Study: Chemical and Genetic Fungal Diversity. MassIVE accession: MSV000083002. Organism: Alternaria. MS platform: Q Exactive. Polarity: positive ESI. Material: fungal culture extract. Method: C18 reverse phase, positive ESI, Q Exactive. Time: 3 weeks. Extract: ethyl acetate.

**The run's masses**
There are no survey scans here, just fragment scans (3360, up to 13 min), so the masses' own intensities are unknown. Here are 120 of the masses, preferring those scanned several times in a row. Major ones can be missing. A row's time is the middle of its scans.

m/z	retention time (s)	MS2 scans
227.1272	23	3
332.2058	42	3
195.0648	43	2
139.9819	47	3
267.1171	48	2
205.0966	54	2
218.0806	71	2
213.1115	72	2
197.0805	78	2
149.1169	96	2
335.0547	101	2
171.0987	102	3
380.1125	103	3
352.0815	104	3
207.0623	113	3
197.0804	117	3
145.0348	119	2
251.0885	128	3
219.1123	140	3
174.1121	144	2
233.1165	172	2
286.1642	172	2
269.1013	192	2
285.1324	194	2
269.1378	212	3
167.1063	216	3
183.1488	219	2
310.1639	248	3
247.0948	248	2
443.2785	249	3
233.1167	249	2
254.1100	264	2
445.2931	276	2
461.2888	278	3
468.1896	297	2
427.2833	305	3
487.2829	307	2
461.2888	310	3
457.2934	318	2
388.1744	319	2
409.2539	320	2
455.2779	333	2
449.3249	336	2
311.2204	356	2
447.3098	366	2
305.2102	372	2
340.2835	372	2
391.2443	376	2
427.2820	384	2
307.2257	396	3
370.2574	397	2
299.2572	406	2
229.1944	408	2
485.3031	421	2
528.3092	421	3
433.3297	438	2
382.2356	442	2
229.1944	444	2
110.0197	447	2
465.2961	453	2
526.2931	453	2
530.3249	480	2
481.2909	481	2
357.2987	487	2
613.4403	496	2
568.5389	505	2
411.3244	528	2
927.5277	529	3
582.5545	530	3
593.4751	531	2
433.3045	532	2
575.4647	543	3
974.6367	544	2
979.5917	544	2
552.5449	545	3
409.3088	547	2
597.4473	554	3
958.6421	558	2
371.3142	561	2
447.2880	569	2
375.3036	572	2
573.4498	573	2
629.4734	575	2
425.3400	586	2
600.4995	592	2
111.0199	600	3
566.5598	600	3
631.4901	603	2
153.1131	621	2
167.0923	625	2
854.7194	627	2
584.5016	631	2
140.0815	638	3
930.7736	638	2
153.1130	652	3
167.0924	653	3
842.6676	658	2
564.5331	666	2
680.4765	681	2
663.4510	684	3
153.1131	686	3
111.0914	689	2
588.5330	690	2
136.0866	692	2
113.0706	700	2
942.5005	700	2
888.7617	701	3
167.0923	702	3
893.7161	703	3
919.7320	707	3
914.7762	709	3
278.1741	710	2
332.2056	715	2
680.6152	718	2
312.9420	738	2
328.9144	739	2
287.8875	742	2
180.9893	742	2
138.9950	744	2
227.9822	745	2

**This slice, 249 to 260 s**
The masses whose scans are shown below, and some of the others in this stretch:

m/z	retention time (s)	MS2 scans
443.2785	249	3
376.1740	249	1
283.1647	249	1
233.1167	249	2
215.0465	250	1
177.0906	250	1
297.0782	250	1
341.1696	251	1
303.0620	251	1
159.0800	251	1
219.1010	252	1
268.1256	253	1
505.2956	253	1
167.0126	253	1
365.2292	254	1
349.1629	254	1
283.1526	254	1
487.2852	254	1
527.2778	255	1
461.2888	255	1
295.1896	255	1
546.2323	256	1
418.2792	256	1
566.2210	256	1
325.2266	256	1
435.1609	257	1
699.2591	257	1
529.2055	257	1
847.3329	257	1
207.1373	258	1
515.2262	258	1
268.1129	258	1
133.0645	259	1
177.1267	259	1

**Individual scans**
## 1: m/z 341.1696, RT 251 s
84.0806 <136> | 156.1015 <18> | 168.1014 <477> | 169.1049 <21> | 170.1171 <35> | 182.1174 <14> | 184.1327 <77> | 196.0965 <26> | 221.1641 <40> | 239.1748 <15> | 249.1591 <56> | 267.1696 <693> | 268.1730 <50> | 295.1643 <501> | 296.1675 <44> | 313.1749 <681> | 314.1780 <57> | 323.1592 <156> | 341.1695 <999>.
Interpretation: C16H25N2O6+; most likely C16H24N2O6 as [M+H]+. No structure assigned.
Peak assignments:
m/z 84.0806 C5H10N+
m/z 168.1014 C9H14NO2+
m/z 170.1171 C9H16NO2+
m/z 184.1327 C10H18NO2+
m/z 221.1641 C13H21N2O+
m/z 249.1591 C14H21N2O2+ loss of C2H4O4
m/z 267.1696 C14H23N2O3+ loss of C2H2O3
m/z 295.1643 C15H23N2O4+ loss of CH2O2
m/z 313.1749 C15H25N2O5+ loss of CO
m/z 323.1592 C16H23N2O5+ loss of H2O
m/z 341.1695 C16H25N2O6+ precursor

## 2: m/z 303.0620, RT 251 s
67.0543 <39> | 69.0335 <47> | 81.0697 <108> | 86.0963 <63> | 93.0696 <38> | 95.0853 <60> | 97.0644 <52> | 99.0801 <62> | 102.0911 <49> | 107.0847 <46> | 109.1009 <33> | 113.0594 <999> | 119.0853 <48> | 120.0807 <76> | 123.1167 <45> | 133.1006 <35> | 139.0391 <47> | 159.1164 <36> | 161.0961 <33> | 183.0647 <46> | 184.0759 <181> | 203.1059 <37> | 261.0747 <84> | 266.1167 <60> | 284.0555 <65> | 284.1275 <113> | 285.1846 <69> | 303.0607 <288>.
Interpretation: By mass alone: 113.0594 C6H9O2+, 99.0801 C6H11O+, 97.0644 C6H9O+, 95.0853 C7H11+, 86.0963 C5H12N+, 81.0697 C6H9+. No formula scored well. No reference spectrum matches.

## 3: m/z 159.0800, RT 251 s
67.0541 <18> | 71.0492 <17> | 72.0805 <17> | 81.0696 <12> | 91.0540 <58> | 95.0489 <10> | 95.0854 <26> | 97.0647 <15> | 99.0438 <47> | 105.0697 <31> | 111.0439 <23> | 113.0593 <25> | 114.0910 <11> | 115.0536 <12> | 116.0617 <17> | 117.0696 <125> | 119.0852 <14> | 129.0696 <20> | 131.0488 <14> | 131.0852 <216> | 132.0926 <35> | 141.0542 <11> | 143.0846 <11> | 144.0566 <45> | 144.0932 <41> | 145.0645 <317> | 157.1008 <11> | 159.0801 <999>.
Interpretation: Composition C11H11O+; not identified further.
Peak assignments:
m/z 67.0541 C5H7+ loss of C6H4O
m/z 71.0492 C4H7O+ loss of C7H4
m/z 91.0540 C7H7+ loss of C4H4O
m/z 105.0697 C8H9+ loss of C3H2O
m/z 117.0696 C9H9+ loss of C2H2O
m/z 129.0696 C10H9+ loss of CH2O
m/z 131.0488 C9H7O+ loss of C2H4
m/z 131.0852 C10H11+ loss of CO
m/z 144.0566 C10H8O+•
m/z 145.0645 C10H9O+ loss of CH2
m/z 159.0801 C11H11O+ precursor

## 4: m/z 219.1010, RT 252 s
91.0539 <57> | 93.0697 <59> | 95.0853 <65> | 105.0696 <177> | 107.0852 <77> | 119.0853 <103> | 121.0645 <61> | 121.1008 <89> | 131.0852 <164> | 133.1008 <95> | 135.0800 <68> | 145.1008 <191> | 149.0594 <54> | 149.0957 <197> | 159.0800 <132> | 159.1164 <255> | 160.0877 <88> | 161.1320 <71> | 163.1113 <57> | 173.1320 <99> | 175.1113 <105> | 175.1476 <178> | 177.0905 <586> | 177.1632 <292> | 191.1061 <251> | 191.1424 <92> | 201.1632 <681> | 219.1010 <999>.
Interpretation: Best ion formula, uncertain: C13H15O3+.
Peak assignments:
m/z 91.0539 C7H7+
m/z 93.0697 C7H9+
m/z 95.0853 C7H11+
m/z 105.0696 C8H9+
m/z 107.0852 C8H11+
m/z 119.0853 C9H11+
m/z 121.0645 C8H9O+ loss of C5H6O2
m/z 131.0852 C10H11+ loss of C3H4O3
m/z 133.1008 C10H13+ loss of C3H2O3
m/z 135.0800 C9H11O+ loss of C4H4O2
m/z 145.1008 C11H13+ loss of C2H2O3
m/z 149.0594 C9H9O2+ loss of C4H6O
m/z 149.0957 C10H13O+ loss of C3H2O2
m/z 159.0800 C11H11O+ loss of C2H4O2
m/z 160.0877 C11H12O+•
m/z 163.1113 C11H15O+ loss of C2O2
m/z 175.1113 C12H15O+ loss of CO2
m/z 177.0905 C11H13O2+ loss of C2H2O
m/z 191.1061 C12H15O2+ loss of CO
m/z 219.1010 C13H15O3+ precursor

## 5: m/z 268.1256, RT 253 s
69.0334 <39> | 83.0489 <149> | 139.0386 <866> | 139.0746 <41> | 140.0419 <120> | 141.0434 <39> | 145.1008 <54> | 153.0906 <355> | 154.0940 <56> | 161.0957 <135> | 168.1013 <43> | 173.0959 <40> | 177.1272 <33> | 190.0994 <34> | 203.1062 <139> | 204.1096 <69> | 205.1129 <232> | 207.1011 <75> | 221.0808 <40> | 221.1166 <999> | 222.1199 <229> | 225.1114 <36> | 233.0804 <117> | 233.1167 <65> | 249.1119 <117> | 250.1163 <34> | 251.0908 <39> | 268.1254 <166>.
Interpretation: By mass alone: 83.0489 C5H7O+. No formula scored well. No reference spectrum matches.

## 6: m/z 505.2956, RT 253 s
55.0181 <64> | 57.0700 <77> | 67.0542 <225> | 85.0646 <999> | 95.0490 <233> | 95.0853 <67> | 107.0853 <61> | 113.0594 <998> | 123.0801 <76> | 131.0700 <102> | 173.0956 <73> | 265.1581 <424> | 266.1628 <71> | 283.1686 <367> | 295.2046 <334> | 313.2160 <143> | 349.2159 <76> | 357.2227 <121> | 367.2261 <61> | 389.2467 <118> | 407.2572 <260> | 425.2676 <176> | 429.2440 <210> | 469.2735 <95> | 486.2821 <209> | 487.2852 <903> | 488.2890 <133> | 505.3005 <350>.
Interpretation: Precursor loses H2O to 487.2852. By mass alone: 131.0700 C6H11O3+, 123.0801 C8H11O+, 113.0594 C6H9O2+, 107.0853 C8H11+, 95.0853 C7H11+, 95.0490 C6H7O+, 85.0646 C5H9O+, 67.0542 C5H7+, 57.0700 C4H9+, 55.0181 C3H3O+. Candidate ion formulas, none certain: C29H45O5S+, score 0.14. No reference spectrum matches.

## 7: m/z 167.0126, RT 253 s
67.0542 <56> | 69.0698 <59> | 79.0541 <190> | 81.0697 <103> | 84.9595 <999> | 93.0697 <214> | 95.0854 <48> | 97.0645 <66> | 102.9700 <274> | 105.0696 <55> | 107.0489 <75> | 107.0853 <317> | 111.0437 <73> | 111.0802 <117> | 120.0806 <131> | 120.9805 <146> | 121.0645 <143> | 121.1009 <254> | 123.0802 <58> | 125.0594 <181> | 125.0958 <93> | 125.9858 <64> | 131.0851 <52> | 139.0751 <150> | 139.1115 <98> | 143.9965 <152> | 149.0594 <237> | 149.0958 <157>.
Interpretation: Likely calcium adduct ion: CaC5H7N2O2+. This scan alone may not settle the call.

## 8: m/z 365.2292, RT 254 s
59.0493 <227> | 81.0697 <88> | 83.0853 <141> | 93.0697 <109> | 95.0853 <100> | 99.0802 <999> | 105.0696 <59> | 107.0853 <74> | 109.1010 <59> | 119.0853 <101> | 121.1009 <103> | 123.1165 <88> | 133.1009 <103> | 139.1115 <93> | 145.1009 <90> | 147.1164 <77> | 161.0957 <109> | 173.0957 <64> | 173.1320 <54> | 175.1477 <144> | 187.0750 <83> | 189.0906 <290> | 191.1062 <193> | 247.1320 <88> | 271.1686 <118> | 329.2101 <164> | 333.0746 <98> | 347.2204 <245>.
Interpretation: Best ion formula, uncertain: C19H34NaO5+. This ion alone may not settle the call.
Peak assignments:
m/z 59.0493 C3H7O+
m/z 81.0697 C6H9+
m/z 83.0853 C6H11+
m/z 93.0697 C7H9+
m/z 95.0853 C7H11+
m/z 99.0802 C6H11O+
m/z 105.0696 C8H9+
m/z 107.0853 C8H11+
m/z 109.1010 C8H13+
m/z 119.0853 C9H11+
m/z 123.1165 C9H15+
m/z 133.1009 C10H13+
m/z 139.1115 C9H15O+
m/z 145.1009 C11H13+
m/z 147.1164 C11H15+
m/z 161.0957 C11H13O+
m/z 173.0957 C12H13O+
m/z 173.1320 C13H17+
m/z 175.1477 C13H19+
m/z 189.0906 C12H13O2+
m/z 191.1062 C12H15O2+

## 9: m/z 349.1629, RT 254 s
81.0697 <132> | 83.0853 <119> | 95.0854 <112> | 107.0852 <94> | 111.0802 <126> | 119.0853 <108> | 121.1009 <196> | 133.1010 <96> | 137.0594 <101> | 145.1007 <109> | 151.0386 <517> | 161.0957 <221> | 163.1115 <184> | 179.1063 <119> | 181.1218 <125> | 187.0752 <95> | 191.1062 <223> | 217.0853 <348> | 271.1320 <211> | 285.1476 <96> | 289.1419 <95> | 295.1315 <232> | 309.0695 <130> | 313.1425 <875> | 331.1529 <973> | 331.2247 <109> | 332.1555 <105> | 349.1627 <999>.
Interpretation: C19H25O6+; most likely C19H24O6 as [M+H]+. No structure assigned.
Peak assignments:
m/z 81.0697 C6H9+
m/z 83.0853 C6H11+
m/z 95.0854 C7H11+
m/z 107.0852 C8H11+
m/z 111.0802 C7H11O+
m/z 119.0853 C9H11+
m/z 133.1010 C10H13+
m/z 137.0594 C8H9O2+
m/z 145.1007 C11H13+
m/z 151.0386 C8H7O3+
m/z 161.0957 C11H13O+
m/z 163.1115 C11H15O+
m/z 179.1063 C11H15O2+
m/z 181.1218 C11H17O2+
m/z 187.0752 C12H11O2+
m/z 191.1062 C12H15O2+
m/z 217.0853 C13H13O3+
m/z 271.1320 C17H19O3+ loss of C2H6O3
m/z 285.1476 C18H21O3+ loss of CH2O2 + H2O
m/z 289.1419 C17H21O4+ loss of C2H4O2
m/z 295.1315 C19H19O3+ loss of 3 H2O
m/z 313.1425 C19H21O4+ loss of 2 H2O
m/z 331.1529 C19H23O5+ loss of H2O
m/z 349.1627 C19H25O6+ precursor

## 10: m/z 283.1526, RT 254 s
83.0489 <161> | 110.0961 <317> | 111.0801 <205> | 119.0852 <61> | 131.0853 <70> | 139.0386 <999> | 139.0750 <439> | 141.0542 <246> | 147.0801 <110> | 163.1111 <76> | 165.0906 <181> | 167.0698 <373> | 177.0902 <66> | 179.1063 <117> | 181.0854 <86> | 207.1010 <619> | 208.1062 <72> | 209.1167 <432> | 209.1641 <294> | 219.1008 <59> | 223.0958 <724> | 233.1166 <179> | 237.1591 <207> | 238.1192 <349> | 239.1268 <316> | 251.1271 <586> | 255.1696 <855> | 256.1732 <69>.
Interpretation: Precursor loses CH4O to 251.1271. By mass alone: 165.0906 C10H13O2+, 163.1111 C11H15O+, 141.0542 C7H9O3+, 139.0386 C7H7O3+, 131.0853 C10H11+, 119.0852 C9H11+, 111.0801 C7H11O+, 110.0961 C7H12N+, 83.0489 C5H7O+. No formula scored well. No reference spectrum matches.

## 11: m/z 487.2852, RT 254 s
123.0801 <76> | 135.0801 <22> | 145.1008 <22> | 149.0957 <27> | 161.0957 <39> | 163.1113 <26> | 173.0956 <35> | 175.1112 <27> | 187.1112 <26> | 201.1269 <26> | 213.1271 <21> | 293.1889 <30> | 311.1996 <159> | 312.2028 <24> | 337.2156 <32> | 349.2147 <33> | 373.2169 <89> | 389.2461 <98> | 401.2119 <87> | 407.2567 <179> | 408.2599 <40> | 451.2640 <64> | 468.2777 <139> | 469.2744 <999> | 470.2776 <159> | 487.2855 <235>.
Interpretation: Precursor loses H2O to 469.2744. By mass alone: 123.0801 C8H11O+. No formula scored well. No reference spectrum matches.

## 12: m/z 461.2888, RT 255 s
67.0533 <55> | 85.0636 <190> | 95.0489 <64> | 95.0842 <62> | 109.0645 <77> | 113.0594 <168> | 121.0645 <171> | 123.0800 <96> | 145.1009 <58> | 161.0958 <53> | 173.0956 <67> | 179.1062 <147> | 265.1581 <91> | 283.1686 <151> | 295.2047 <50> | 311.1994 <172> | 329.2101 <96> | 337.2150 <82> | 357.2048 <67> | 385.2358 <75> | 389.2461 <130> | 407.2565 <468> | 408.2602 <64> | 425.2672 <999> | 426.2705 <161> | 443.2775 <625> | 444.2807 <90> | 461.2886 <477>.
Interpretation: C27H41O6+; most likely C27H40O6 as [M+H]+. No structure assigned.
Peak assignments:
m/z 67.0533 C5H7+
m/z 85.0636 C5H9O+
m/z 95.0489 C6H7O+
m/z 109.0645 C7H9O+
m/z 113.0594 C6H9O2+
m/z 121.0645 C8H9O+
m/z 123.0800 C8H11O+
m/z 145.1009 C11H13+
m/z 161.0958 C11H13O+
m/z 173.0956 C12H13O+
m/z 179.1062 C11H15O2+
m/z 283.1686 C19H23O2+
m/z 295.2047 C21H27O+
m/z 311.1994 C21H27O2+
m/z 329.2101 C21H29O3+
m/z 357.2048 C22H29O4+
m/z 385.2358 C24H33O4+ loss of C3H8O2
m/z 389.2461 C27H33O2+
m/z 407.2565 C27H35O3+ loss of 3 H2O
m/z 425.2672 C27H37O4+ loss of 2 H2O
m/z 443.2775 C27H39O5+ loss of H2O
m/z 461.2886 C27H41O6+ precursor

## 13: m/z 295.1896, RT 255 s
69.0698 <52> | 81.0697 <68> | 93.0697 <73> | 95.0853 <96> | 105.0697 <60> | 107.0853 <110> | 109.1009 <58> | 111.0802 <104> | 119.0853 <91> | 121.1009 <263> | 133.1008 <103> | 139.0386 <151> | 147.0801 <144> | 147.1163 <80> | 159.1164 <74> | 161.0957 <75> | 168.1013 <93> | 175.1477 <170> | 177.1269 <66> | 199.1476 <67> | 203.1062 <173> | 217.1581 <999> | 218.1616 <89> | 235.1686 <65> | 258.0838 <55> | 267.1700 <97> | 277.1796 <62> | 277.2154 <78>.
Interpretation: C17H27O4+; most likely C17H26O4 as [M+H]+. No structure assigned.
Peak assignments:
m/z 69.0698 C5H9+
m/z 81.0697 C6H9+
m/z 93.0697 C7H9+
m/z 95.0853 C7H11+
m/z 105.0697 C8H9+
m/z 107.0853 C8H11+
m/z 109.1009 C8H13+
m/z 111.0802 C7H11O+
m/z 119.0853 C9H11+
m/z 133.1008 C10H13+
m/z 139.0386 C7H7O3+
m/z 147.0801 C10H11O+
m/z 147.1163 C11H15+
m/z 159.1164 C12H15+
m/z 161.0957 C11H13O+
m/z 175.1477 C13H19+
m/z 177.1269 C12H17O+
m/z 199.1476 C15H19+
m/z 217.1581 C15H21O+ loss of C2H6O3
m/z 235.1686 C15H23O2+ loss of C2H4O2
m/z 277.1796 C17H25O3+ loss of H2O

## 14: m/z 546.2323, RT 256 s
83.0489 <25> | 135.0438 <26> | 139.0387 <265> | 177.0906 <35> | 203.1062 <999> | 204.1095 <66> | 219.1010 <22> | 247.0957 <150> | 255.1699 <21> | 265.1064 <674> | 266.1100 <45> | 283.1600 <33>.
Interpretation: C28H36NO10+; most likely C14H16O5 as [2M+NH4]+. No structure assigned. This ion alone may not settle the call.
Peak assignments:
m/z 139.0387 C7H7O3+
m/z 203.1062 C13H15O2+
m/z 247.0957 C14H15O4+
m/z 265.1064 C14H17O5+

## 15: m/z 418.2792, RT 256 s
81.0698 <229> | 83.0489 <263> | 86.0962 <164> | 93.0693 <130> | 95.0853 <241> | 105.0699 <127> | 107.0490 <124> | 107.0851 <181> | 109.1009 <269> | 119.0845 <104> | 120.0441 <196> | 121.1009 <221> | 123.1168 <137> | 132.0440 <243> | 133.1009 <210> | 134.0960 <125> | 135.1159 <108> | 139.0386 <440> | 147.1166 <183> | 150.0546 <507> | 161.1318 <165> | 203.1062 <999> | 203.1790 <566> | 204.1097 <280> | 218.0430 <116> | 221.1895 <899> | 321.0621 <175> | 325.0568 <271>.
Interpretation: Best ion formula, uncertain: C21H40NO7+. This scan alone may not settle the call.
Peak assignments:
m/z 81.0698 C6H9+
m/z 83.0489 C5H7O+
m/z 93.0693 C7H9+
m/z 95.0853 C7H11+
m/z 105.0699 C8H9+
m/z 107.0490 C7H7O+
m/z 107.0851 C8H11+
m/z 109.1009 C8H13+
m/z 119.0845 C9H11+
m/z 123.1168 C9H15+
m/z 133.1009 C10H13+
m/z 135.1159 C10H15+
m/z 139.0386 C7H7O3+
m/z 147.1166 C11H15+
m/z 150.0546 C8H8NO2+
m/z 161.1318 C12H17+
m/z 203.1062 C13H15O2+
m/z 203.1790 C15H23+
m/z 221.1895 C15H25O+

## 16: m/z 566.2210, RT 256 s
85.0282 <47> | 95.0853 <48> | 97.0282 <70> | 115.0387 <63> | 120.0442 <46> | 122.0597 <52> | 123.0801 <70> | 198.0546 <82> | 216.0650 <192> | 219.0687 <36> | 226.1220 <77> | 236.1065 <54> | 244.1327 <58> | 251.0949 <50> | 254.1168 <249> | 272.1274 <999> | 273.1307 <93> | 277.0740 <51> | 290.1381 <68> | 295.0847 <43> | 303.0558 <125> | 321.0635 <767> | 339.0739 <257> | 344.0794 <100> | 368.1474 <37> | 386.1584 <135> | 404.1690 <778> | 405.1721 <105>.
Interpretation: Composition C27H36NO12+; not identified further.
Peak assignments:
m/z 85.0282 C4H5O2+
m/z 95.0853 C7H11+
m/z 97.0282 C5H5O2+
m/z 115.0387 C5H7O3+
m/z 120.0442 C7H6NO+
m/z 122.0597 C7H8NO+
m/z 123.0801 C8H11O+
m/z 198.0546 C12H8NO2+
m/z 216.0650 C12H10NO3+
m/z 226.1220 C15H16NO+
m/z 236.1065 C16H14NO+
m/z 244.1327 C15H18NO2+
m/z 254.1168 C16H16NO2+
m/z 272.1274 C16H18NO3+
m/z 290.1381 C16H20NO4+
m/z 303.0558 C8H15O12+
m/z 386.1584 C21H24NO6+
m/z 404.1690 C21H26NO7+

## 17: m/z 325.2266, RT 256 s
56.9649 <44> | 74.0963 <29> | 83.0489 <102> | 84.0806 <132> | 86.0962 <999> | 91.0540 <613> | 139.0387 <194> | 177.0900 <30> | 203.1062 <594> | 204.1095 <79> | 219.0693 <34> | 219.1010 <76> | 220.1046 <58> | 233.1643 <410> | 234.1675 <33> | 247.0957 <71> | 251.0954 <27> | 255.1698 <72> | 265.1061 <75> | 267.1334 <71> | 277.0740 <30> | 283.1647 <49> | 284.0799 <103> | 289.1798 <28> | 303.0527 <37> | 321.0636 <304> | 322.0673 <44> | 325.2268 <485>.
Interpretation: Composition C21H29N2O+; not identified further.
Peak assignments:
m/z 83.0489 C5H7O+
m/z 84.0806 C5H10N+
m/z 86.0962 C5H12N+
m/z 91.0540 C7H7+
m/z 233.1643 C14H21N2O+ loss of C7H8
m/z 325.2268 C21H29N2O+ precursor

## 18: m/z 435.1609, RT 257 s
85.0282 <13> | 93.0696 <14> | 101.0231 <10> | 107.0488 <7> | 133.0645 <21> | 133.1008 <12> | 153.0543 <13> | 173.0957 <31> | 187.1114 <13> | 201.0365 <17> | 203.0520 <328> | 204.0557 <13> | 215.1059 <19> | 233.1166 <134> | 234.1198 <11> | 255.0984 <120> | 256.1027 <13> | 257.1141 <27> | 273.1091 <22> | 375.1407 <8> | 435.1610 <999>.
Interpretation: C20H28NaO9+; most likely C20H28O9 as [M+Na]+. No structure assigned.
Peak assignments:
m/z 85.0282 C4H5O2+
m/z 93.0696 C7H9+
m/z 133.0645 C9H9O+
m/z 153.0543 C8H9O3+
m/z 173.0957 C12H13O+
m/z 201.0365 C6H10NaO6+
m/z 203.0520 C6H12NaO6+
m/z 215.1059 C14H15O2+
m/z 233.1166 C14H17O3+
m/z 255.0984 C14H16NaO3+
m/z 257.1141 C14H18NaO3+
m/z 273.1091 C14H18NaO4+
m/z 435.1610 C20H28NaO9+ precursor

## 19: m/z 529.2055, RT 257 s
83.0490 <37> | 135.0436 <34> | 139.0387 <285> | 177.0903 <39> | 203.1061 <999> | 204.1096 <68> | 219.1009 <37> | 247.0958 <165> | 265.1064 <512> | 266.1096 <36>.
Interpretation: Elutes with scan 14, and together they fit one molecule, C14H16O5, as [2M+NH4]+ there and [2M+H]+ here. That would make the ion C28H33O10+.
Peak assignments:
m/z 139.0387 C7H7O3+
m/z 203.1061 C13H15O2+
m/z 247.0958 C14H15O4+
m/z 265.1064 C14H17O5+

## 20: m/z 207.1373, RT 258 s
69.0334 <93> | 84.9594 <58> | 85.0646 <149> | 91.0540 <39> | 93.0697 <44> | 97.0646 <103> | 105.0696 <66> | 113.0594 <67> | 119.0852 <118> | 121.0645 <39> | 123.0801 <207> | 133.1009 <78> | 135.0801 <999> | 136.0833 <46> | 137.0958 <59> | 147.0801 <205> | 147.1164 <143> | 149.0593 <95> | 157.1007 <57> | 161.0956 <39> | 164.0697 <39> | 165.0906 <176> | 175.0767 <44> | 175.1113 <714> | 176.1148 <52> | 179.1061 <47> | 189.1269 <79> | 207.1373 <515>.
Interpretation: Composition C13H19O2+; not identified further.
Peak assignments:
m/z 69.0334 C4H5O+
m/z 85.0646 C5H9O+
m/z 93.0697 C7H9+
m/z 97.0646 C6H9O+
m/z 105.0696 C8H9+
m/z 113.0594 C6H9O2+ loss of C7H10
m/z 119.0852 C9H11+ loss of C4H8O2
m/z 123.0801 C8H11O+ loss of C5H8O
m/z 133.1009 C10H13+ loss of C3H6O2
m/z 135.0801 C9H11O+ loss of C4H8O
m/z 137.0958 C9H13O+ loss of C4H6O
m/z 147.0801 C10H11O+ loss of C3H8O
m/z 147.1164 C11H15+ loss of C2H4O2
m/z 149.0593 C9H9O2+ loss of C4H10
m/z 157.1007 C12H13+
m/z 165.0906 C10H13O2+ loss of C3H6
m/z 175.1113 C12H15O+ loss of CH4O
m/z 179.1061 C11H15O2+ loss of C2H4
m/z 189.1269 C13H17O+ loss of H2O
m/z 207.1373 C13H19O2+ precursor

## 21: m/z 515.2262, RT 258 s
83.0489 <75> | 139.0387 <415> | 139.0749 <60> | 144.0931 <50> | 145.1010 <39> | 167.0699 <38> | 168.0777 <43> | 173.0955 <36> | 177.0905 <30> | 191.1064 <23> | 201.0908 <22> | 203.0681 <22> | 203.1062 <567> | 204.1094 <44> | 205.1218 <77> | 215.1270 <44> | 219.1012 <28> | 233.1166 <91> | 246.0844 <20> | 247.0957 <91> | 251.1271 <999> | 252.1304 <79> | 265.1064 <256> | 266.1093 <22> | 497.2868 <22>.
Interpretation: Composition C28H35O9+; not identified further.
Peak assignments:
m/z 83.0489 C5H7O+
m/z 139.0387 C7H7O3+
m/z 139.0749 C8H11O2+
m/z 203.1062 C13H15O2+
m/z 205.1218 C13H17O2+
m/z 215.1270 C11H19O4+
m/z 233.1166 C14H17O3+
m/z 247.0957 C14H15O4+
m/z 251.1271 C14H19O4+
m/z 265.1064 C14H17O5+

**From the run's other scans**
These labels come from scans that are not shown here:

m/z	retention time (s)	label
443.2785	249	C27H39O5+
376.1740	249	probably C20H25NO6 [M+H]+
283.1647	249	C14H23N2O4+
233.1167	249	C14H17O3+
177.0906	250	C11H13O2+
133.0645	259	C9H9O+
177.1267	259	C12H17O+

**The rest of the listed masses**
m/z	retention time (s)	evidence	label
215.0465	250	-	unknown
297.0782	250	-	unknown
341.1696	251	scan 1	probably C16H24N2O6 [M+H]+
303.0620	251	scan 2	unknown
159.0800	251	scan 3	C11H11O+
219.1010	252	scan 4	tentatively C13H15O3+
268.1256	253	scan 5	unknown
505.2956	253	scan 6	unknown
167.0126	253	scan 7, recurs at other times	probably a calcium adduct ion (perhaps background, or a peak's tail)
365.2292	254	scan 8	tentatively C19H34NaO5+
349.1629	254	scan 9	probably C19H24O6 [M+H]+
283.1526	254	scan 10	unknown
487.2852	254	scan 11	unknown
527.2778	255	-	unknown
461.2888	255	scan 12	probably C27H40O6 [M+H]+
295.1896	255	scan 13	probably C17H26O4 [M+H]+
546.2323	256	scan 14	probably C14H16O5 [2M+NH4]+
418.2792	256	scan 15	tentatively C21H40NO7+
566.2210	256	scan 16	C27H36NO12+
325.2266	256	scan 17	C21H29N2O+
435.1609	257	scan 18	probably C20H28O9 [M+Na]+
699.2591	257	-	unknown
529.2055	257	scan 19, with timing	probably [2M+H]+ of the molecule that gives 546.2323 (C14H16O5)
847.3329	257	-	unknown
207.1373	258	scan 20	C13H19O2+
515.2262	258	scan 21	C28H35O9+
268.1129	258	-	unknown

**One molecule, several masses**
- At 256 s, 2 masses probably come from one molecule, C14H16O5: 546.2323 [2M+NH4]+ and 529.2055 [2M+H]+.